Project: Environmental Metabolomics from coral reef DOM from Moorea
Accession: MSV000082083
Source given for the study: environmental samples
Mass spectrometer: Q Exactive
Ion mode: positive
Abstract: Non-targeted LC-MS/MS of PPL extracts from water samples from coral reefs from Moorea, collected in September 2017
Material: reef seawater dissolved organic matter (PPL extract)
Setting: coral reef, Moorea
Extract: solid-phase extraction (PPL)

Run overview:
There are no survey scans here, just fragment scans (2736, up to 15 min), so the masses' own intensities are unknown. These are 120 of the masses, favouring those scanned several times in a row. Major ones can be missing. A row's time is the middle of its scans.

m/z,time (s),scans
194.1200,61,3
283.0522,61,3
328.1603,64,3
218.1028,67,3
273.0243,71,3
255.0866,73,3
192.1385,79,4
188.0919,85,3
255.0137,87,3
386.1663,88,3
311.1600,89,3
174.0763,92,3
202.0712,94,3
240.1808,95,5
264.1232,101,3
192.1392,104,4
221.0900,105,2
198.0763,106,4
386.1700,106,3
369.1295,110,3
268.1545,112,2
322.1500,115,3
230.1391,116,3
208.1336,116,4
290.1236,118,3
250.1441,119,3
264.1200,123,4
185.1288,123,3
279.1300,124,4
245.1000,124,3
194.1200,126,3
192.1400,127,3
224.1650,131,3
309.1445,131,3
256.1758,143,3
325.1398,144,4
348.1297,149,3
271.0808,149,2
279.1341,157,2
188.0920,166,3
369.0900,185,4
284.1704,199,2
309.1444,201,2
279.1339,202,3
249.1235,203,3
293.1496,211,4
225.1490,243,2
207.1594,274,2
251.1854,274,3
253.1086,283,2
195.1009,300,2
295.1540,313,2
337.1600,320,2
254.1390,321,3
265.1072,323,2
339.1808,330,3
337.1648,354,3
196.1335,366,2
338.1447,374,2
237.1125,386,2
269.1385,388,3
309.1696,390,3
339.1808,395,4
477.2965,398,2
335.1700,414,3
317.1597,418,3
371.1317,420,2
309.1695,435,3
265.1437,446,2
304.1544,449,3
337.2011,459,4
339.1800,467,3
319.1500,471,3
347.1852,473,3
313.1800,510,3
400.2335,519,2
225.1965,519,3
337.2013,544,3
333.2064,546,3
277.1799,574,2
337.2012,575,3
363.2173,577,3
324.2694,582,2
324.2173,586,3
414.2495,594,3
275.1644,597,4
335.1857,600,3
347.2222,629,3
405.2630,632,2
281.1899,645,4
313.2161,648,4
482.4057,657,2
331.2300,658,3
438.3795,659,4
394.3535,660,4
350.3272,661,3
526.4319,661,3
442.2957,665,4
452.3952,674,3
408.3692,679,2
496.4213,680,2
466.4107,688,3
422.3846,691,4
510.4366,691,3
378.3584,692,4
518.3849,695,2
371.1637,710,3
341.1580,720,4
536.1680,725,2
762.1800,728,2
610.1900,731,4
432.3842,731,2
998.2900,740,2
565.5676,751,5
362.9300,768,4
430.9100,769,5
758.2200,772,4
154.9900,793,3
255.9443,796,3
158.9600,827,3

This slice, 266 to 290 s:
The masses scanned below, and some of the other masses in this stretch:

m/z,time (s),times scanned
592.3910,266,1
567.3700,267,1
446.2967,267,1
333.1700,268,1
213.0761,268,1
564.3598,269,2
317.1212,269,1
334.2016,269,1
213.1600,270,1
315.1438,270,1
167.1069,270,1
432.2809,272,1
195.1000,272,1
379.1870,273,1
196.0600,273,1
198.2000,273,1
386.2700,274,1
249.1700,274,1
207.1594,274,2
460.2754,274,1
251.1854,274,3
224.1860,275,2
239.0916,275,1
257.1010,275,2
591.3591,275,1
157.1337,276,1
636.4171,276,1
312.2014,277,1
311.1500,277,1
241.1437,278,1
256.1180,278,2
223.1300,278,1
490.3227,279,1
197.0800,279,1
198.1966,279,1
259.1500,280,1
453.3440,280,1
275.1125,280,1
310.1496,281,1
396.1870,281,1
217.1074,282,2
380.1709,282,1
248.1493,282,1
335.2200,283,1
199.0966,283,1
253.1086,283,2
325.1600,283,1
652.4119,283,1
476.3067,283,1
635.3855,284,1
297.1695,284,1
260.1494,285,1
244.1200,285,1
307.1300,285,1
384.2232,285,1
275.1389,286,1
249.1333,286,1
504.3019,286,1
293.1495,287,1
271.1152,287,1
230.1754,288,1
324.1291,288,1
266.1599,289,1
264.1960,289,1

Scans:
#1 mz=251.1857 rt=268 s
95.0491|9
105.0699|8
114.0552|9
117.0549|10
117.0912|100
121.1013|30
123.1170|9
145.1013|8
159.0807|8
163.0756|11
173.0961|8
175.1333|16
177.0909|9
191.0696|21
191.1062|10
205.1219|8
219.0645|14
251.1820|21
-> Likely formula C12H26O5 ([M+H]+, ion C12H27O5+). (p = 0.95). Likely class: Organooxygen compounds.
Peaks: 95.0491 = C6H7O+; 105.0699 = C8H9+; 117.0549 = C5H9O3+; 117.0912 = C6H13O2+; 121.1013 = C9H13+; 123.1170 = C9H15+; 175.1333 = C9H19O3+ (loss of C3H8O2)

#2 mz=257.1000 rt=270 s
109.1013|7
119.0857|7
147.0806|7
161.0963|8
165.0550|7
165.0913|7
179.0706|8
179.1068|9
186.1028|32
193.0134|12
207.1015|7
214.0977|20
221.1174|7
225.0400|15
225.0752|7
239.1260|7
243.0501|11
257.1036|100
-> Fragments with one fitting formula: 119.0857 C9H11+.

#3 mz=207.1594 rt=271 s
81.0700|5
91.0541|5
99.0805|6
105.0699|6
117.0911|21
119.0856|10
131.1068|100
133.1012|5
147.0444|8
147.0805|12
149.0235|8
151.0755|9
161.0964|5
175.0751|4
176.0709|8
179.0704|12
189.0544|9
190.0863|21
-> Likely formula C10H22O4 ([M+H]+, ion C10H23O4+). (p = 0.96). Likely class: Organooxygen compounds.
Peaks: 81.0700 = C6H9+; 91.0541 = C7H7+; 99.0805 = C6H11O+; 105.0699 = C8H9+; 117.0911 = C6H13O2+ (loss of C4H10O2); 119.0856 = C9H11+; 131.1068 = C7H15O2+ (loss of C3H8O2)

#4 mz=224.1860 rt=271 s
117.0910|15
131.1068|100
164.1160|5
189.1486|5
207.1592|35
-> Appears at about the same time as scan 3, and the two masses fit one molecule, C10H22O4, as [M+H]+ there and [M+NH4]+ here. The ion is then C10H26NO4+.
Chance of each structure for C10H22O4 [M+NH4]+: COCC(C)OCC(C)OCC(C)O 0.08; 3-[3-(3-methoxypropoxy)propoxy]propan-1-ol, COCCCOCCCOCCCO 0.07; 1-[1-(2-methoxypropoxy)propan-2-yloxy]propan-2-ol, COC(C)COCC(C)OCC(C)O 0.07; 1-[2-(2-methoxypropoxy)propoxy]propan-2-ol, COC(C)COC(C)COCC(C)O 0.03; none of these 0.75
Peaks: 117.0910 = C6H13O2+; 131.1068 = C7H15O2+; 189.1486 = C10H21O3+ (loss of H2O + NH3); 207.1592 = C10H23O4+ (loss of NH3)

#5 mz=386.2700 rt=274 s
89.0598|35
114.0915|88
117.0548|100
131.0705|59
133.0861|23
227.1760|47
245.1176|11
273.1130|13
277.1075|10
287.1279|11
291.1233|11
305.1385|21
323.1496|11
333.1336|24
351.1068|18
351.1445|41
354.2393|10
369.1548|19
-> Fragments with one fitting formula: 133.0861 C6H13O3+, 131.0705 C6H11O3+, 117.0548 C5H9O3+, 114.0915 C6H12NO+, 89.0598 C4H9O2+. Often a marker: 133.0861 (polyethylene glycol unit), 89.0598 (polyethylene glycol unit); isomers are possible.

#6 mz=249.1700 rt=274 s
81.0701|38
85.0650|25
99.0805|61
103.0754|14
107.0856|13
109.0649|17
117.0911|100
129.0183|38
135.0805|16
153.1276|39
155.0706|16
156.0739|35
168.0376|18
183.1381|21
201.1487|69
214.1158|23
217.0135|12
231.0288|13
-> Likely formula C12H24O5 ([M+H]+, ion C12H25O5+). (p = 0.85).
Peaks: 81.0701 = C6H9+; 85.0650 = C5H9O+; 99.0805 = C6H11O+; 103.0754 = C5H11O2+; 107.0856 = C8H11+; 109.0649 = C7H9O+; 117.0911 = C6H13O2+; 135.0805 = C9H11O+; 153.1276 = C10H17O+; 183.1381 = C11H19O2+; 201.1487 = C11H21O3+ (loss of CH4O2)

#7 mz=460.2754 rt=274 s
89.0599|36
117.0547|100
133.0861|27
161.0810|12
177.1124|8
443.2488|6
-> Likely COC(=O)COCCOCCOCCOCCOCCOCCOCCOCCO (C19H38O11, [M+NH4]+). (p = 0.74). Likely class: Carboxylic acids and derivatives.
Chance of each structure for C19H38O11 [M+NH4]+: COC(=O)COCCOCCOCCOCCOCCOCCOCCOCCO 0.74; O=C(O)CCOCCOCCOCCOCCOCCOCCOCCOCCO 0.05; none of these 0.21
Peaks: 89.0599 = C4H9O2+ (*CCOCCO); 117.0547 = C5H9O3+; 133.0861 = C6H13O3+ (*CCOCCOCCO); 161.0810 = C7H13O4+; 177.1124 = C8H17O4+ (*CCOCCOCCOCCO); 443.2488 = C19H39O11+ (loss of NH3)

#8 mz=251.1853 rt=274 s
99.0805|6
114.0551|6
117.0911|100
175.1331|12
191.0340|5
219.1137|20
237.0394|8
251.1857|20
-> Likely formula C12H26O5 ([M+H]+, ion C12H27O5+). This scan alone may not settle the call. (p = 0.91).
Peaks: 99.0805 = C6H11O+; 117.0911 = C6H13O2+; 175.1331 = C9H19O3+ (loss of C3H8O2); 251.1857 = precursor

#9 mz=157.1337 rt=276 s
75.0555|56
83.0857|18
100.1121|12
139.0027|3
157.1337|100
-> Tentatively 1-cyclohexyl-3-methylurea, CNC(=O)NC1CCCCC1 (C8H16N2O, [M+H]+). (p = 0.61).
Chance of each structure for C8H16N2O [M+H]+: 1-cyclohexyl-3-methylurea, CNC(=O)NC1CCCCC1 0.61; none of these 0.39
Peaks: 75.0555 = C2H7N2O+ (loss of C6H10); 83.0857 = C6H11+ (loss of C2H6N2O); 100.1121 = C6H14N+ (loss of C2H3NO); 157.1337 = precursor

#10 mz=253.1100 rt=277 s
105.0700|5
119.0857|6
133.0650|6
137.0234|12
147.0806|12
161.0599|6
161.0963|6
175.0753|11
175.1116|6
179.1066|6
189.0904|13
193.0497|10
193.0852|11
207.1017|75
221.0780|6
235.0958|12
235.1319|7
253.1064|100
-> Fragments with one fitting formula: 119.0857 C9H11+, 105.0700 C8H9+.

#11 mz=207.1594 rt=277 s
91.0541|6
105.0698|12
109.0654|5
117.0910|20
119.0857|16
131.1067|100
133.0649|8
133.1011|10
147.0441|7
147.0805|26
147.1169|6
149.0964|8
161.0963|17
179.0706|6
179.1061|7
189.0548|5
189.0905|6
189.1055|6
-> Likely formula C10H22O4 ([M+H]+, ion C10H23O4+). (p = 0.98).
Peaks: 91.0541 = C7H7+; 105.0698 = C8H9+; 109.0654 = C7H9O+; 117.0910 = C6H13O2+ (loss of C4H10O2); 119.0857 = C9H11+; 131.1067 = C7H15O2+ (loss of C3H8O2)

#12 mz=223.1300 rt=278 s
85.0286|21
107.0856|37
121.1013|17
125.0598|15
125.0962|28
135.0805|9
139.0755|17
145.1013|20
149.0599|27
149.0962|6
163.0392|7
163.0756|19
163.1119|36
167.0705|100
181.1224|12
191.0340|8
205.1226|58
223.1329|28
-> Fragments with one fitting formula: 149.0962 C10H13O+, 125.0962 C8H13O+, 85.0286 C4H5O2+.

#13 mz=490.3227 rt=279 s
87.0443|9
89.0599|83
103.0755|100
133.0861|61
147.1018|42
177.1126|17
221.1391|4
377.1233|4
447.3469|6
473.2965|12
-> Likely COCCOCCOCCOCCOCCOCCOCCOCCOCCOCCO (C21H44O11, [M+NH4]+). (p = 0.74).
Chance of each structure for C21H44O11 [M+NH4]+: COCCOCCOCCOCCOCCOCCOCCOCCOCCOCCO 0.74; none of these 0.26
Peaks: 87.0443 = C4H7O2+; 89.0599 = C4H9O2+; 103.0755 = C5H11O2+ (*CCOCCOC); 133.0861 = C6H13O3+; 147.1018 = C7H15O3+ (*CCOCCOCCOC); 177.1126 = C8H17O4+; 221.1391 = C10H21O5+; 473.2965 = C21H45O11+ (loss of NH3)

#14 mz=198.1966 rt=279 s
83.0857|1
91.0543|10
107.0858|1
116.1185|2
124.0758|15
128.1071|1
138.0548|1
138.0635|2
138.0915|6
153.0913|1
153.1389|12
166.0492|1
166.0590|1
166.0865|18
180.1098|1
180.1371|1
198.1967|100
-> Precursor loses C2H7N to 153.1389. Fragments with one fitting formula: 153.1389 C9H17N2+, 116.1185 C5H14N3+, 83.0857 C6H11+.

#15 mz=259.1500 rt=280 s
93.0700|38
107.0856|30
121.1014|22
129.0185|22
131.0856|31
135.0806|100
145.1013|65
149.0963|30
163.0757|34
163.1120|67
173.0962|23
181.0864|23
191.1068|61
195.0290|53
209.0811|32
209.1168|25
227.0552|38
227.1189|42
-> Fragments with one fitting formula: 121.1014 C9H13+, 107.0856 C8H11+, 93.0700 C7H9+.

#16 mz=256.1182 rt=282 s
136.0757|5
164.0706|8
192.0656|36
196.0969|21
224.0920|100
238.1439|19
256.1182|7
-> Likely formula C12H17NO5 ([M+H]+, ion C12H18NO5+). (p = 0.94).
Chance of each structure for C12H17NO5 [M+H]+: COC(=O)CCC1(C)C=C(CC(=O)OC)NC1=O 0.08; COC(=O)C=C1CNC(=O)C1(C)CCC(=O)OC 0.06; COC(=O)CCC1C(=O)NC2(C)OC(=O)CC12C 0.04; none of these 0.82
Peaks: 136.0757 = C8H10NO+; 164.0706 = C9H10NO2+ (loss of C3H8O3); 192.0656 = C10H10NO3+; 196.0969 = C10H14NO3+ (loss of C2H4O2); 224.0920 = C11H14NO4+ (loss of CH4O); 256.1182 = precursor

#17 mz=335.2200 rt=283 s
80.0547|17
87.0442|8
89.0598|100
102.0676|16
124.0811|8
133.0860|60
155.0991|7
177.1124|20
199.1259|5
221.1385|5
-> Fragments with one fitting formula: 133.0860 C6H13O3+, 89.0598 C4H9O2+, 87.0442 C4H7O2+. Often a marker: 133.0860 (polyethylene glycol unit), 89.0598 (polyethylene glycol unit); isomers are possible.

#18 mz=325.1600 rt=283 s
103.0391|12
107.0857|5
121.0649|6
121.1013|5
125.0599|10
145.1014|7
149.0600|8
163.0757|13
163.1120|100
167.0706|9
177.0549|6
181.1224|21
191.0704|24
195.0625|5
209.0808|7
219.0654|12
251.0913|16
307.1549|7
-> Fragments with one fitting formula: 167.0706 C9H11O3+, 163.1120 C11H15O+, 125.0599 C7H9O2+, 121.0649 C8H9O+, 107.0857 C8H11+, 103.0391 C4H7O3+.

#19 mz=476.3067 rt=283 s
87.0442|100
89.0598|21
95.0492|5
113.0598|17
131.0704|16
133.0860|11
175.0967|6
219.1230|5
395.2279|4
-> Likely decaethylene glycol, OCCOCCOCCOCCOCCOCCOCCOCCOCCOCCO (C20H42O11, [M+NH4]+). (p = 0.73).
Chance of each structure for C20H42O11 [M+NH4]+: decaethylene glycol, OCCOCCOCCOCCOCCOCCOCCOCCOCCOCCO 0.73; COC(COCCOCCOCCOCCOCCOCCOCCOCCO)OC 0.03; none of these 0.24
Peaks: 87.0442 = C4H7O2+; 89.0598 = C4H9O2+ (*CCOCCO); 95.0492 = C6H7O+; 113.0598 = C6H9O2+; 131.0704 = C6H11O3+; 133.0860 = C6H13O3+ (*CCOCCOCCO); 175.0967 = C8H15O4+; 219.1230 = C10H19O5+; 395.2279 = C18H35O9+

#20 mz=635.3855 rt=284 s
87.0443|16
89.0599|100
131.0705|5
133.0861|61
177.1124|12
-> Likely HO-PEG14-OH, OCCOCCOCCOCCOCCOCCOCCOCCOCCOCCOCCOCCOCCOCCO (C28H58O15, [M+H]+). (p = 0.83).
Chance of each structure for C28H58O15 [M+H]+: HO-PEG14-OH, OCCOCCOCCOCCOCCOCCOCCOCCOCCOCCOCCOCCOCCOCCO 0.83; none of these 0.17
Peaks: 87.0443 = C4H7O2+; 89.0599 = C4H9O2+ (*CCOCCO); 131.0705 = C6H11O3+; 133.0861 = C6H13O3+ (*CCOCCOCCO); 177.1124 = C8H17O4+ (*CCOCCOCCOCCO)

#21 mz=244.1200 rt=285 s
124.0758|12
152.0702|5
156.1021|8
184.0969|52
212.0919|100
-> Best ion formula, uncertain: C11H18NO5+. (p = 0.79).
Peaks: 124.0758 = C7H10NO+; 152.0702 = C8H10NO2+ (loss of C3H8O3); 156.1021 = C8H14NO2+ (loss of C3H4O3); 184.0969 = C9H14NO3+ (loss of C2H4O2); 212.0919 = C10H14NO4+ (loss of CH4O)

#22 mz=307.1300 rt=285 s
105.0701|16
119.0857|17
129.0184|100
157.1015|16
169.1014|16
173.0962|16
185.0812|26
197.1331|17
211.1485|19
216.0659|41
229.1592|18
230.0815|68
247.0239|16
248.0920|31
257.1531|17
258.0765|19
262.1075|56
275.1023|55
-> Precursor loses CH3NO to 262.1075, C3H9NO2 to 216.0659. Fragments with one fitting formula: 169.1014 C13H13+, 157.1015 C12H13+, 129.0184 C5H5O4+, 119.0857 C9H11+, 105.0701 C8H9+.

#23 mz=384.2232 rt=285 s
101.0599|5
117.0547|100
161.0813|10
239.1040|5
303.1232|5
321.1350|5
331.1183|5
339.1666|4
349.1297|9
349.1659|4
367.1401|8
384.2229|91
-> Likely formula C16H30O9 ([M+NH4]+, ion C16H34NO9+). (p = 0.78).
Peaks: 101.0599 = C5H9O2+; 117.0547 = C5H9O3+; 161.0813 = C7H13O4+; 339.1666 = C14H27O9+ (loss of C2H7N); 384.2229 = precursor

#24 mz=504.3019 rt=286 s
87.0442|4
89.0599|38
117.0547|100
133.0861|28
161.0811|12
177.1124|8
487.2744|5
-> Likely COC(=O)COCCOCCOCCOCCOCCOCCOCCOCCOCCO (C21H42O12, [M+NH4]+). (p = 0.78). Likely class: Carboxylic acids and derivatives.
Chance of each structure for C21H42O12 [M+NH4]+: COC(=O)COCCOCCOCCOCCOCCOCCOCCOCCOCCO 0.78; none of these 0.22
Peaks: 87.0442 = C4H7O2+; 89.0599 = C4H9O2+ (*CCOCCO); 117.0547 = C5H9O3+; 133.0861 = C6H13O3+ (*CCOCCOCCO); 161.0811 = C7H13O4+; 177.1124 = C8H17O4+ (*CCOCCOCCOCCO); 487.2744 = C21H43O12+ (loss of NH3)

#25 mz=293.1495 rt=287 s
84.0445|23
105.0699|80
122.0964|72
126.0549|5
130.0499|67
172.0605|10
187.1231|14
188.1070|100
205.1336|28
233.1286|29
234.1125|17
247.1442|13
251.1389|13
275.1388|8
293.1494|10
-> Likely 2-acetamido-5-oxo-5-(2-phenylethylamino)pentanoic acid, CC(=O)NC(CCC(=O)NCCc1ccccc1)C(=O)O (C15H20N2O4, [M+H]+). (p = 0.70).
Chance of each structure for C15H20N2O4 [M+H]+: 2-acetamido-5-oxo-5-(2-phenylethylamino)pentanoic acid, CC(=O)NC(CCC(=O)NCCc1ccccc1)C(=O)O 0.70; none of these 0.30
Peaks: 84.0445 = C4H6NO+; 105.0699 = C8H9+ (*CCc1ccccc1); 122.0964 = C8H12N+ (*NCCc1ccccc1); 126.0549 = C6H8NO2+; 130.0499 = C5H8NO3+ (*CC(NC(C)=O)C(=O)O); 172.0605 = C7H10NO4+ (*C(=O)CCC(NC(C)=O)C(=O)O); 187.1231 = C12H15N2+; 188.1070 = C12H14NO+; 205.1336 = C12H17N2O+ (loss of C3H4O3); 233.1286 = C13H17N2O2+ (loss of C2H4O2); 234.1125 = C13H16NO3+ (*C(CCC(=O)NCCc1ccccc1)C(=O)O); 247.1442 = C14H19N2O2+ (loss of CH2O2); 251.1389 = C13H19N2O3+ (loss of C2H2O); 275.1388 = C15H19N2O3+ (loss of H2O); 293.1494 = precursor

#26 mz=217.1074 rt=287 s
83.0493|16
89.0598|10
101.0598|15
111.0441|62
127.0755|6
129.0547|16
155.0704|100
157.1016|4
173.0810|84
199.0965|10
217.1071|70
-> Ion formula C10H17O5+; adduct and structure open. Possibly formed in the source. (p = 0.99).
Peaks: 83.0493 = C5H7O+; 89.0598 = C4H9O2+; 101.0598 = C5H9O2+; 111.0441 = C6H7O2+; 127.0755 = C7H11O2+ (loss of C3H6O3); 129.0547 = C6H9O3+ (loss of C4H8O2); 155.0704 = C8H11O3+ (loss of C2H6O2); 173.0810 = C8H13O4+ (loss of C2H4O); 199.0965 = C10H15O4+ (loss of H2O); 217.1071 = precursor

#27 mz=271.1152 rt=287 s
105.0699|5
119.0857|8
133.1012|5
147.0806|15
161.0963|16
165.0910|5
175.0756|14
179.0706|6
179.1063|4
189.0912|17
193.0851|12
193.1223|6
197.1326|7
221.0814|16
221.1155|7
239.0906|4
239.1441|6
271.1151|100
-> Ion formula C11H20NaO6+; adduct and structure open. Another ion of the same compound would help confirm this.

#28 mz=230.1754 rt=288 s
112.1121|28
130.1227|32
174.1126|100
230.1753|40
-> Likely Icaridin, CCC(C)OC(=O)N1CCCCC1CCO (C12H23NO3, [M+H]+). (p = 0.81). Likely class: Piperidines.
Chance of each structure for C12H23NO3 [M+H]+: Icaridin, CCC(C)OC(=O)N1CCCCC1CCO 0.81; none of these 0.19
Peaks: 112.1121 = C7H14N+; 130.1227 = C7H16NO+ (*N1CCCCC1CCO); 174.1126 = C8H16NO3+ (*OC(=O)N1CCCCC1CCO); 230.1753 = precursor

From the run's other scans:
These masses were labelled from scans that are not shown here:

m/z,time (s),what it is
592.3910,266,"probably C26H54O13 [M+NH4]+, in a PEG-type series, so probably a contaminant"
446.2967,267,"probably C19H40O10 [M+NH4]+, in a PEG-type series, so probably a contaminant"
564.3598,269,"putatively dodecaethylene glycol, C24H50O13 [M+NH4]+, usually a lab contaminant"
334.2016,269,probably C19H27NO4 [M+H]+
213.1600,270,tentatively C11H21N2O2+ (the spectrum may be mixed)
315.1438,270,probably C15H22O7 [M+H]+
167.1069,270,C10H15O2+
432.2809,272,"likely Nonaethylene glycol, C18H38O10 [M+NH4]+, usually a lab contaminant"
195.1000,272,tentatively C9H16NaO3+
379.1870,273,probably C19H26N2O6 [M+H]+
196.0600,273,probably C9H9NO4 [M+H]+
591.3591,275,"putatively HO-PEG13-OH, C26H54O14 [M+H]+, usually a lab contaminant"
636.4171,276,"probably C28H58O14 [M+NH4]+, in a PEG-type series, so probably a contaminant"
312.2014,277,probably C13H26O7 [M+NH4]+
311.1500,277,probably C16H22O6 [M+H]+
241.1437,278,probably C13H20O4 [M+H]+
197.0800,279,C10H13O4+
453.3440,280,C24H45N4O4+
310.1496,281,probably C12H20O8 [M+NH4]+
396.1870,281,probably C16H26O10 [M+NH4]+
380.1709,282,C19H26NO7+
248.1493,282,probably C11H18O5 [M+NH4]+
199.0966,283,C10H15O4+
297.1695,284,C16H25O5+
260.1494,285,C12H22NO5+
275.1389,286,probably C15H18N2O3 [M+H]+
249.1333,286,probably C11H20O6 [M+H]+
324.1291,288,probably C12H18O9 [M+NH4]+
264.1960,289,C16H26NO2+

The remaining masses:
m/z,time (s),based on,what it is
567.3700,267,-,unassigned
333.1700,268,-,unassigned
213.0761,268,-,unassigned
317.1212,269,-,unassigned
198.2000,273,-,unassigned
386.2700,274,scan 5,unassigned
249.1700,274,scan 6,probably C12H24O5 [M+H]+
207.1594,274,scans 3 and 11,probably C10H22O4 [M+H]+
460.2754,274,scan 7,"likely COC(=O)COCCOCCOCCOCCOCCOCCOCCOCCO, C19H38O11 [M+NH4]+, usually a lab contaminant"
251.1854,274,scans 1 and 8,probably C12H26O5 [M+H]+
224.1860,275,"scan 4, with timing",probably [M+NH4]+ of the molecule that gives 207.1594 (C10H22O4)
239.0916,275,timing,probably [M+H-NH3]+ of the molecule that gives 256.1180 (C12H17NO5)
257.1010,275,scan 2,unassigned
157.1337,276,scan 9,"tentatively 1-cyclohexyl-3-methylurea, C8H16N2O [M+H]+, usually a lab contaminant"
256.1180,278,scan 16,probably C12H17NO5 [M+H]+
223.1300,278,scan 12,unassigned
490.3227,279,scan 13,"likely COCCOCCOCCOCCOCCOCCOCCOCCOCCOCCO, C21H44O11 [M+NH4]+, usually a lab contaminant"
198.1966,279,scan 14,unassigned
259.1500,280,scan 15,unassigned
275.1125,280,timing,probably [M+H-H2O]+ of the molecule that gives 310.1496 (C12H20O8)
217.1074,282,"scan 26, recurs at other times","C10H17O5+ (perhaps background, or a peak's tail)"
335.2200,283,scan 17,unassigned
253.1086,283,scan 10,unassigned
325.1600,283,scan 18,unassigned
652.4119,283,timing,"probably [M+NH4]+ of the molecule that gives 635.3855 (likely HO-PEG14-OH), usually a lab contaminant"
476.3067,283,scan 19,"likely decaethylene glycol, C20H42O11 [M+NH4]+, usually a lab contaminant"
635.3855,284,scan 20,"likely HO-PEG14-OH, C28H58O15 [M+H]+, usually a lab contaminant"
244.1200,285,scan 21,tentatively C11H18NO5+
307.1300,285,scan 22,unassigned
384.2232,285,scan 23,probably C16H30O9 [M+NH4]+
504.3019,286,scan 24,"likely COC(=O)COCCOCCOCCOCCOCCOCCOCCOCCOCCO, C21H42O12 [M+NH4]+, usually a lab contaminant"
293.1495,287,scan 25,"likely 2-acetamido-5-oxo-5-(2-phenylethylamino)pentanoic acid, C15H20N2O4 [M+H]+"
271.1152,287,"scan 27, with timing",probably [M+Na]+ of the molecule that gives 249.1333 (C11H20O6)
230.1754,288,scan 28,"likely Icaridin, C12H23NO3 [M+H]+"
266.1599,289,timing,probably [M+NH4]+ of the molecule that gives 249.1333 (C11H20O6)

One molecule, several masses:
- At 274 s, 2 masses probably come from one molecule, C10H22O4: 207.1594 [M+H]+ and 224.1860 [M+NH4]+.
- At 278 s, 2 masses probably come from one molecule, C12H17NO5: 256.1180 [M+H]+ and 239.0916 [M+H-NH3]+.
- At 281 s, 2 masses probably come from one molecule, C12H20O8: 310.1496 [M+NH4]+ and 275.1125 [M+H-H2O]+.
- At 284 s, 2 masses probably come from one molecule, likely HO-PEG14-OH (C28H58O15), usually a lab contaminant: 635.3855 [M+H]+ and 652.4119 [M+NH4]+.
- At 286 s, 3 masses probably come from one molecule, C11H20O6: 249.1333 [M+H]+, 271.1152 [M+Na]+ and 266.1599 [M+NH4]+.